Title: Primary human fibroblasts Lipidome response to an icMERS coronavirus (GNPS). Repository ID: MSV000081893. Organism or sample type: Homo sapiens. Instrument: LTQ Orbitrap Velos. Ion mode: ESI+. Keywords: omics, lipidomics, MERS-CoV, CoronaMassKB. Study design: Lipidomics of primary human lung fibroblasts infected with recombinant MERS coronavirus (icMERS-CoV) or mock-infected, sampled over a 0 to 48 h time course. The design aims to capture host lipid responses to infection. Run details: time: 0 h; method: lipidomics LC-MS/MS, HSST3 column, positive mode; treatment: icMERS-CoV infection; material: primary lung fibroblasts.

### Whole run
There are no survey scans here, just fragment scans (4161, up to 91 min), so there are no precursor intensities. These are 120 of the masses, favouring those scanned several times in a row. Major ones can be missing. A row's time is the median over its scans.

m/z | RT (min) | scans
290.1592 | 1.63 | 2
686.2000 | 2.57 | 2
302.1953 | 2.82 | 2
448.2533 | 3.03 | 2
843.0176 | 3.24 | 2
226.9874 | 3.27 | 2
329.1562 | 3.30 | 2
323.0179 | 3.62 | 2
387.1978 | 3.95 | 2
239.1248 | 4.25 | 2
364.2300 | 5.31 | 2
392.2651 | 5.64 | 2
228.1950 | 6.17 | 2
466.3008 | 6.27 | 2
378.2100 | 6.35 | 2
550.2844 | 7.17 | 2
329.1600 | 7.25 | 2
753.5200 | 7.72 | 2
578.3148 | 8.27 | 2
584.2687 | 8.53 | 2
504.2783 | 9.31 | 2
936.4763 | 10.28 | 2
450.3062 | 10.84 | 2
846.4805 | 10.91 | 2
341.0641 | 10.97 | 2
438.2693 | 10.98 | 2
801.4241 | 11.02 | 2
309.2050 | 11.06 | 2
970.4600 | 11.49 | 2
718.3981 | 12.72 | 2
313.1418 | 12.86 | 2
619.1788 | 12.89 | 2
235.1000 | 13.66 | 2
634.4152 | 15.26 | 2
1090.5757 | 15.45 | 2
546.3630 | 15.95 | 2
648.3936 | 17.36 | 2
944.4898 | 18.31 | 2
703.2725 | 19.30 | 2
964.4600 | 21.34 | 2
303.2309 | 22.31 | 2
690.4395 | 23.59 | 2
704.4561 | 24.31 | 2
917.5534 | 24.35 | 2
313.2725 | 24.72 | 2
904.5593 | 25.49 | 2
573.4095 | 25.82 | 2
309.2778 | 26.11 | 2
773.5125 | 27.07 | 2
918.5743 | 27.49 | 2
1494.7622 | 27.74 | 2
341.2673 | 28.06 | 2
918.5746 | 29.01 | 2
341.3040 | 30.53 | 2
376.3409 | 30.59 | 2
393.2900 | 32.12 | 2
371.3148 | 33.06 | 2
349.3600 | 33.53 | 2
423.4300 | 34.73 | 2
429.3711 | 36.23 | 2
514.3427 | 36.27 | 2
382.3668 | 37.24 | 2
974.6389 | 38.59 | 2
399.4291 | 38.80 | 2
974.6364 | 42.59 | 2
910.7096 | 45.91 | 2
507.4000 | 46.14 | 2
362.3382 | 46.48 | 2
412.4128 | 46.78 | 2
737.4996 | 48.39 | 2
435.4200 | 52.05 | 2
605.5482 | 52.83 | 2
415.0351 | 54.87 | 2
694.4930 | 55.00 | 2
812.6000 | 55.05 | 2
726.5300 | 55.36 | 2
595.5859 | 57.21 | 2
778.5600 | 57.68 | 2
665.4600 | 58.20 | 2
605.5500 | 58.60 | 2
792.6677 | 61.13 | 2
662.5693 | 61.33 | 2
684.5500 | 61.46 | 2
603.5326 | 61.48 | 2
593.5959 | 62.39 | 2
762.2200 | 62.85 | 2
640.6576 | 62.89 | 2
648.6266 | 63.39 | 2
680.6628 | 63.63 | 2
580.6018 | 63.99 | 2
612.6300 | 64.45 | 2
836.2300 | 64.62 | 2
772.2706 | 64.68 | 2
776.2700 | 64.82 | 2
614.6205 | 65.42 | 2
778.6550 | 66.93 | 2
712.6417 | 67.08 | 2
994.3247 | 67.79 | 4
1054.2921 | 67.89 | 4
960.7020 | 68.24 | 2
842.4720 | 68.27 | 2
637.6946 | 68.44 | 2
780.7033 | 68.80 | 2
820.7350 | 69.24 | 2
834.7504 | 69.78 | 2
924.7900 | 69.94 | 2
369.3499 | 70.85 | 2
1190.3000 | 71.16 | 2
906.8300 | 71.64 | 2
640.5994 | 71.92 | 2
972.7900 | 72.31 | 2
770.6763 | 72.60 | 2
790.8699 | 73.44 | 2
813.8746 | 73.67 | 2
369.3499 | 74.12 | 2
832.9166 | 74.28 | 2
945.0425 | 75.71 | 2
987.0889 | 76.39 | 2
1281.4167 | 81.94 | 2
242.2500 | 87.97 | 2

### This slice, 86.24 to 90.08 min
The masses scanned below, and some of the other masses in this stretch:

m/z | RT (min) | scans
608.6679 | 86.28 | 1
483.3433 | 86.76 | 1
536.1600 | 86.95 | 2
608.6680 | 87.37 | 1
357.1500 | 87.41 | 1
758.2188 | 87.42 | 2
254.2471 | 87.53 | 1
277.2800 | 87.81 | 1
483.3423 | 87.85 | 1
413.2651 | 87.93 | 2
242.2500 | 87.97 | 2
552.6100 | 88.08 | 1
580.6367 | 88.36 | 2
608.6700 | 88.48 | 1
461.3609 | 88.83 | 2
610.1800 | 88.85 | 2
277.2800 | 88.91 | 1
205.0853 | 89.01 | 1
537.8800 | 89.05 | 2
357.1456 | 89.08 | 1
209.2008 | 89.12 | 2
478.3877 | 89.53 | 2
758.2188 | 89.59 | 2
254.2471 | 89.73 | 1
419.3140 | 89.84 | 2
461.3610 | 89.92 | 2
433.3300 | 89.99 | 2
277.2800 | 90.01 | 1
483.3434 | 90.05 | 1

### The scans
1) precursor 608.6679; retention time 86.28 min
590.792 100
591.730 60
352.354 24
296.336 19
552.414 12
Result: Likely inorganic or metal-containing ion.

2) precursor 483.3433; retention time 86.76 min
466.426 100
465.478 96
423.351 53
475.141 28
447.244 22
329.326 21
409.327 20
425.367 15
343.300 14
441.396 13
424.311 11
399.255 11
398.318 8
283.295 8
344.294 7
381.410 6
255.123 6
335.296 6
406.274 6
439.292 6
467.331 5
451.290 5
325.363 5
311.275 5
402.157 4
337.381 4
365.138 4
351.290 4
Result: Tentative composition C29H48NaO4+. This ion alone may not settle the call.

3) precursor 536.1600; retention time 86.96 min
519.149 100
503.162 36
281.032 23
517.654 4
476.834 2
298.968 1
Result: Likely siloxane background ion. A better scan would help confirm this.

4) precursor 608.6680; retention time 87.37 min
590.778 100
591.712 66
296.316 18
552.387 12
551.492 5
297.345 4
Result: Likely inorganic or metal-containing ion.

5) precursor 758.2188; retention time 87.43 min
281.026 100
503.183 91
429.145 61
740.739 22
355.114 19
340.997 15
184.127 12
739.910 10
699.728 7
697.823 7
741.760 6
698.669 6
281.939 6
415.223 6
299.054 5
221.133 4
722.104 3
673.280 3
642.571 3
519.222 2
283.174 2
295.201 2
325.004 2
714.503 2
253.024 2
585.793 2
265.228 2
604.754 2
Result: Likely siloxane background ion. A better scan would help confirm this.

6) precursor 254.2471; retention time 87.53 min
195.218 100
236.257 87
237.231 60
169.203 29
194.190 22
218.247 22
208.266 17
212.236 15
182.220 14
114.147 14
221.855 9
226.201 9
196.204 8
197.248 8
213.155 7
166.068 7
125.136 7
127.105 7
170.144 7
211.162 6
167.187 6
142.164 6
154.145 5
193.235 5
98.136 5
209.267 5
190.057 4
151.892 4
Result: Tentative composition C16H32NO+. A better scan would help confirm this. Some main peaks are unassigned, so the spectrum may be mixed.

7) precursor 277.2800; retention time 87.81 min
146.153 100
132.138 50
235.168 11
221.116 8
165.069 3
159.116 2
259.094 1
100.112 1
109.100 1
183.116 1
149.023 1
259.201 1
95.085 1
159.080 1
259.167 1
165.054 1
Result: No formula scored well. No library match.

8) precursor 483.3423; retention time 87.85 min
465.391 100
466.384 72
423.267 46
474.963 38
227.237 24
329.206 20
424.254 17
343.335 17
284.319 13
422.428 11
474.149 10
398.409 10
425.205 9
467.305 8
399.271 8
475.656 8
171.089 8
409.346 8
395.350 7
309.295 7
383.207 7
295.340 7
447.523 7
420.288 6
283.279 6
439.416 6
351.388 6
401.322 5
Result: Tentative composition C29H48NaO4+. This ion alone may not settle the call.

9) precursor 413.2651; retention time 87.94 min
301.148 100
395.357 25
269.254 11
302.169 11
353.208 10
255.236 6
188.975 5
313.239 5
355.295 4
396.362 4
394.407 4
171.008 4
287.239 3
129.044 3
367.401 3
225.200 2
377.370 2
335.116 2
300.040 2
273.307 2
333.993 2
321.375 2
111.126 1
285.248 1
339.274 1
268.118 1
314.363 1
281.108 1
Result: Tentative composition C24H38NaO4+.

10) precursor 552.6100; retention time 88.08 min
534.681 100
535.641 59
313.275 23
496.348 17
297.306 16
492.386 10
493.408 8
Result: Likely inorganic or metal-containing ion.

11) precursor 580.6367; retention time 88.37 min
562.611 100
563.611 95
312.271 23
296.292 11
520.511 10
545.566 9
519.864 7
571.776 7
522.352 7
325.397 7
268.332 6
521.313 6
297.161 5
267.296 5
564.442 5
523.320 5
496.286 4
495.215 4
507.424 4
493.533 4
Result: Tentative composition C39H82NO+.

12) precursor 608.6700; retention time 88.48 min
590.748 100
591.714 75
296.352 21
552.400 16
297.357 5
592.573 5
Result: Likely inorganic or metal-containing ion.

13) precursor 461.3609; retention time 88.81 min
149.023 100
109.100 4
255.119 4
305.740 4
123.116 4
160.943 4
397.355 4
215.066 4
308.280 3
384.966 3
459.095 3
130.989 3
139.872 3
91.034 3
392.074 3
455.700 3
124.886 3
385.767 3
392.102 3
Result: Tentative composition C29H49O4+. This spectrum alone may not be enough to confirm it.
Peaks: 149.023 C8H5O3+

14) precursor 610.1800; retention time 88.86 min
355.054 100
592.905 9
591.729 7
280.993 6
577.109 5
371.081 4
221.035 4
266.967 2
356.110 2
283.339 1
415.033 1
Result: Likely siloxane background ion. A better scan would help confirm this.

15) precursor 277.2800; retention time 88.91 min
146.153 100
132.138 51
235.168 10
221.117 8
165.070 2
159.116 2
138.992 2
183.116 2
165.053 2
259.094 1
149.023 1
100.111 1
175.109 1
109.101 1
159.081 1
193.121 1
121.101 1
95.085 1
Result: No formula scored well. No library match.

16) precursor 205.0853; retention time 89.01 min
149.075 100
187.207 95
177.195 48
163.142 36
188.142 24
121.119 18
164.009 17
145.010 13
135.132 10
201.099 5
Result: Tentative composition C12H13O3+. A better scan would help confirm this. Some main peaks are unassigned, so the spectrum may be mixed.

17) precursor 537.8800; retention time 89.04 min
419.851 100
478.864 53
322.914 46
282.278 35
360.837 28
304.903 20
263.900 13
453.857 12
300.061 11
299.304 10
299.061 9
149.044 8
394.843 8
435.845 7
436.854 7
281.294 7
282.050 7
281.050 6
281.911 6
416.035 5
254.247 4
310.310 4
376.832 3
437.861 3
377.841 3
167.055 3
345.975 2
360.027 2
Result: Likely inorganic or metal-containing ion.

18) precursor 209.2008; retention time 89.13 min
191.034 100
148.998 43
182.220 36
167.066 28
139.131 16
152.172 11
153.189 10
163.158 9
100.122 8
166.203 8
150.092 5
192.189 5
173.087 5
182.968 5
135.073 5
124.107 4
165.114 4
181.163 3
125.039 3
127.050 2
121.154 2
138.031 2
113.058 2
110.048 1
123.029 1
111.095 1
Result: The ion is C13H25N2+. A better scan would help confirm this. Some main peaks are unassigned, so the spectrum may be mixed.

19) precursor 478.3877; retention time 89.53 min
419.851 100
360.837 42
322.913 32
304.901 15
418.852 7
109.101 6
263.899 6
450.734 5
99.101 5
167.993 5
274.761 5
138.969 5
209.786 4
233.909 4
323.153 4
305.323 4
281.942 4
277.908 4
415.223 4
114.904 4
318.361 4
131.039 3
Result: Tentative composition C29H52NO4+. A better scan would help confirm this. Some main peaks are unassigned, so the spectrum may be mixed.

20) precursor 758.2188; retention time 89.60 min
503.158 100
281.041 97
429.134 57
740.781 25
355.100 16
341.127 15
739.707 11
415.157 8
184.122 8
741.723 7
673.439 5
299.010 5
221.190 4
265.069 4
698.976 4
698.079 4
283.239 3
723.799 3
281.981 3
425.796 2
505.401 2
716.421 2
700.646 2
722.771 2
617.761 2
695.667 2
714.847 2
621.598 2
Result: Likely siloxane background ion. A better scan would help confirm this.

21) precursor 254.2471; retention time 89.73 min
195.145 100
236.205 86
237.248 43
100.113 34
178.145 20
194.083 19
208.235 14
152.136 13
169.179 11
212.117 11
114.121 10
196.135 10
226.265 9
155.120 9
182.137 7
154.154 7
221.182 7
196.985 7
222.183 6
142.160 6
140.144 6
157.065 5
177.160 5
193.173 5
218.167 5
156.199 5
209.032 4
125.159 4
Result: Tentative composition C16H32NO+. A better scan would help confirm this. Some main peaks are unassigned, so the spectrum may be mixed.

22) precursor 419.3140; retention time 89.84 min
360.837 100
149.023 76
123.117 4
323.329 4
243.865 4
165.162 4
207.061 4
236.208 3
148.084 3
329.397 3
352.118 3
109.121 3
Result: Likely formula C26H42O4 ([M+H]+, ion C26H43O4+).

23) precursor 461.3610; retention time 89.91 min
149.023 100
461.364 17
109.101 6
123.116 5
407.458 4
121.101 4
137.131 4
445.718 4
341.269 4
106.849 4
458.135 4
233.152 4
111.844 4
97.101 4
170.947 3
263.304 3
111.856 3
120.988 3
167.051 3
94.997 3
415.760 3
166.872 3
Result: Likely formula C29H48O4 ([M+H]+, ion C29H49O4+). A better scan would help confirm this.
Peaks: 461.364 precursor; 149.023 C8H5O3+; 123.116 C9H15+; 121.101 C9H13+; 109.101 C8H13+

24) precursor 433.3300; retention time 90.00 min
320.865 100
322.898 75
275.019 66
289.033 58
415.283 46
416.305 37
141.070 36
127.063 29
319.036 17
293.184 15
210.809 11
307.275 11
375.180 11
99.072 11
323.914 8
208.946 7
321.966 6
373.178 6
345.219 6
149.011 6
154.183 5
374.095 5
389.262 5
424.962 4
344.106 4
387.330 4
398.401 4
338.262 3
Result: Losses from the precursor: NH3 to 416.305. Fragments with one fitting formula: 141.070 C11H9+. No formula scored well. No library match.

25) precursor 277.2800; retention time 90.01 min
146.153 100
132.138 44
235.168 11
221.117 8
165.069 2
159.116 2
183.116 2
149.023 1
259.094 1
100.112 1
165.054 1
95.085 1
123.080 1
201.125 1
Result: No formula scored well. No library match.

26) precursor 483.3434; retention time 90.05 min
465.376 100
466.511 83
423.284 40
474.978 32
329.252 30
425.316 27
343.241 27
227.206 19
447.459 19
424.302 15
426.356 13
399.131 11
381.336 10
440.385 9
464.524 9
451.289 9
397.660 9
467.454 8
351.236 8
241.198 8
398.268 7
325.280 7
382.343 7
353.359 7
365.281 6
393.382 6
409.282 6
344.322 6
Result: Tentative composition C29H48NaO4+. This ion alone may not settle the call.

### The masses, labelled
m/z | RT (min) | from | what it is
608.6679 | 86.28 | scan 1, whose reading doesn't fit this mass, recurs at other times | unlabelled (perhaps background, or a peak's tail)
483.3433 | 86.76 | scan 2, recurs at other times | tentatively C29H48NaO4+ (perhaps background, or a peak's tail)
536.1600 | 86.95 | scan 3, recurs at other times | probably a siloxane background ion (perhaps background, or a peak's tail)
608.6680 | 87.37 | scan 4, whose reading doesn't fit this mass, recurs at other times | unlabelled (perhaps background, or a peak's tail)
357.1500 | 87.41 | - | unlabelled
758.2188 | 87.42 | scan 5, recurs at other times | probably a siloxane background ion (perhaps background, or a peak's tail)
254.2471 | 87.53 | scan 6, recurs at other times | tentatively C16H32NO+ (the spectrum may be mixed) (perhaps background, or a peak's tail)
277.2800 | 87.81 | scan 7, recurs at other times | unlabelled (perhaps background, or a peak's tail)
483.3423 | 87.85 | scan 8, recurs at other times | tentatively C29H48NaO4+ (perhaps background, or a peak's tail)
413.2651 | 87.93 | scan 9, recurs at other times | tentatively C24H38NaO4+ (perhaps background, or a peak's tail)
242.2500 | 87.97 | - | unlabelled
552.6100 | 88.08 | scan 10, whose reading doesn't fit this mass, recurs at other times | unlabelled (perhaps background, or a peak's tail)
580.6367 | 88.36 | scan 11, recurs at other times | tentatively C39H82NO+ (perhaps background, or a peak's tail)
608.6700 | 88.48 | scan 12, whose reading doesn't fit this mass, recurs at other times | unlabelled (perhaps background, or a peak's tail)
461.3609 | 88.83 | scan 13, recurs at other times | tentatively C29H49O4+ (perhaps background, or a peak's tail)
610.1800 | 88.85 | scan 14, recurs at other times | probably a siloxane background ion (perhaps background, or a peak's tail)
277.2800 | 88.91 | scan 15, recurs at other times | unlabelled (perhaps background, or a peak's tail)
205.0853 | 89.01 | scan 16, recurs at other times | tentatively C12H13O3+ (the spectrum may be mixed) (perhaps background, or a peak's tail)
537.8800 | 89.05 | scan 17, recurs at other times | probably an inorganic or metal-containing ion (perhaps background, or a peak's tail)
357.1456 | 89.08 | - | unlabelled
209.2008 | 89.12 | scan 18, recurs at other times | probably C13H25N2+ (the spectrum may be mixed) (perhaps background, or a peak's tail)
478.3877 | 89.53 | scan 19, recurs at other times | tentatively C29H52NO4+ (the spectrum may be mixed) (perhaps background, or a peak's tail)
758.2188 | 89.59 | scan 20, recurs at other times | probably a siloxane background ion (perhaps background, or a peak's tail)
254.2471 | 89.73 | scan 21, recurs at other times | tentatively C16H32NO+ (the spectrum may be mixed) (perhaps background, or a peak's tail)
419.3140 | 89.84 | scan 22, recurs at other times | probably C26H42O4 [M+H]+ (perhaps background, or a peak's tail)
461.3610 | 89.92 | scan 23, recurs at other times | probably C29H48O4 [M+H]+ (perhaps background, or a peak's tail)
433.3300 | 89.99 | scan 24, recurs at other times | unlabelled (perhaps background, or a peak's tail)
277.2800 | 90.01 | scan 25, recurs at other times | unlabelled (perhaps background, or a peak's tail)
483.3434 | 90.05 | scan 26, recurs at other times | tentatively C29H48NaO4+ (perhaps background, or a peak's tail)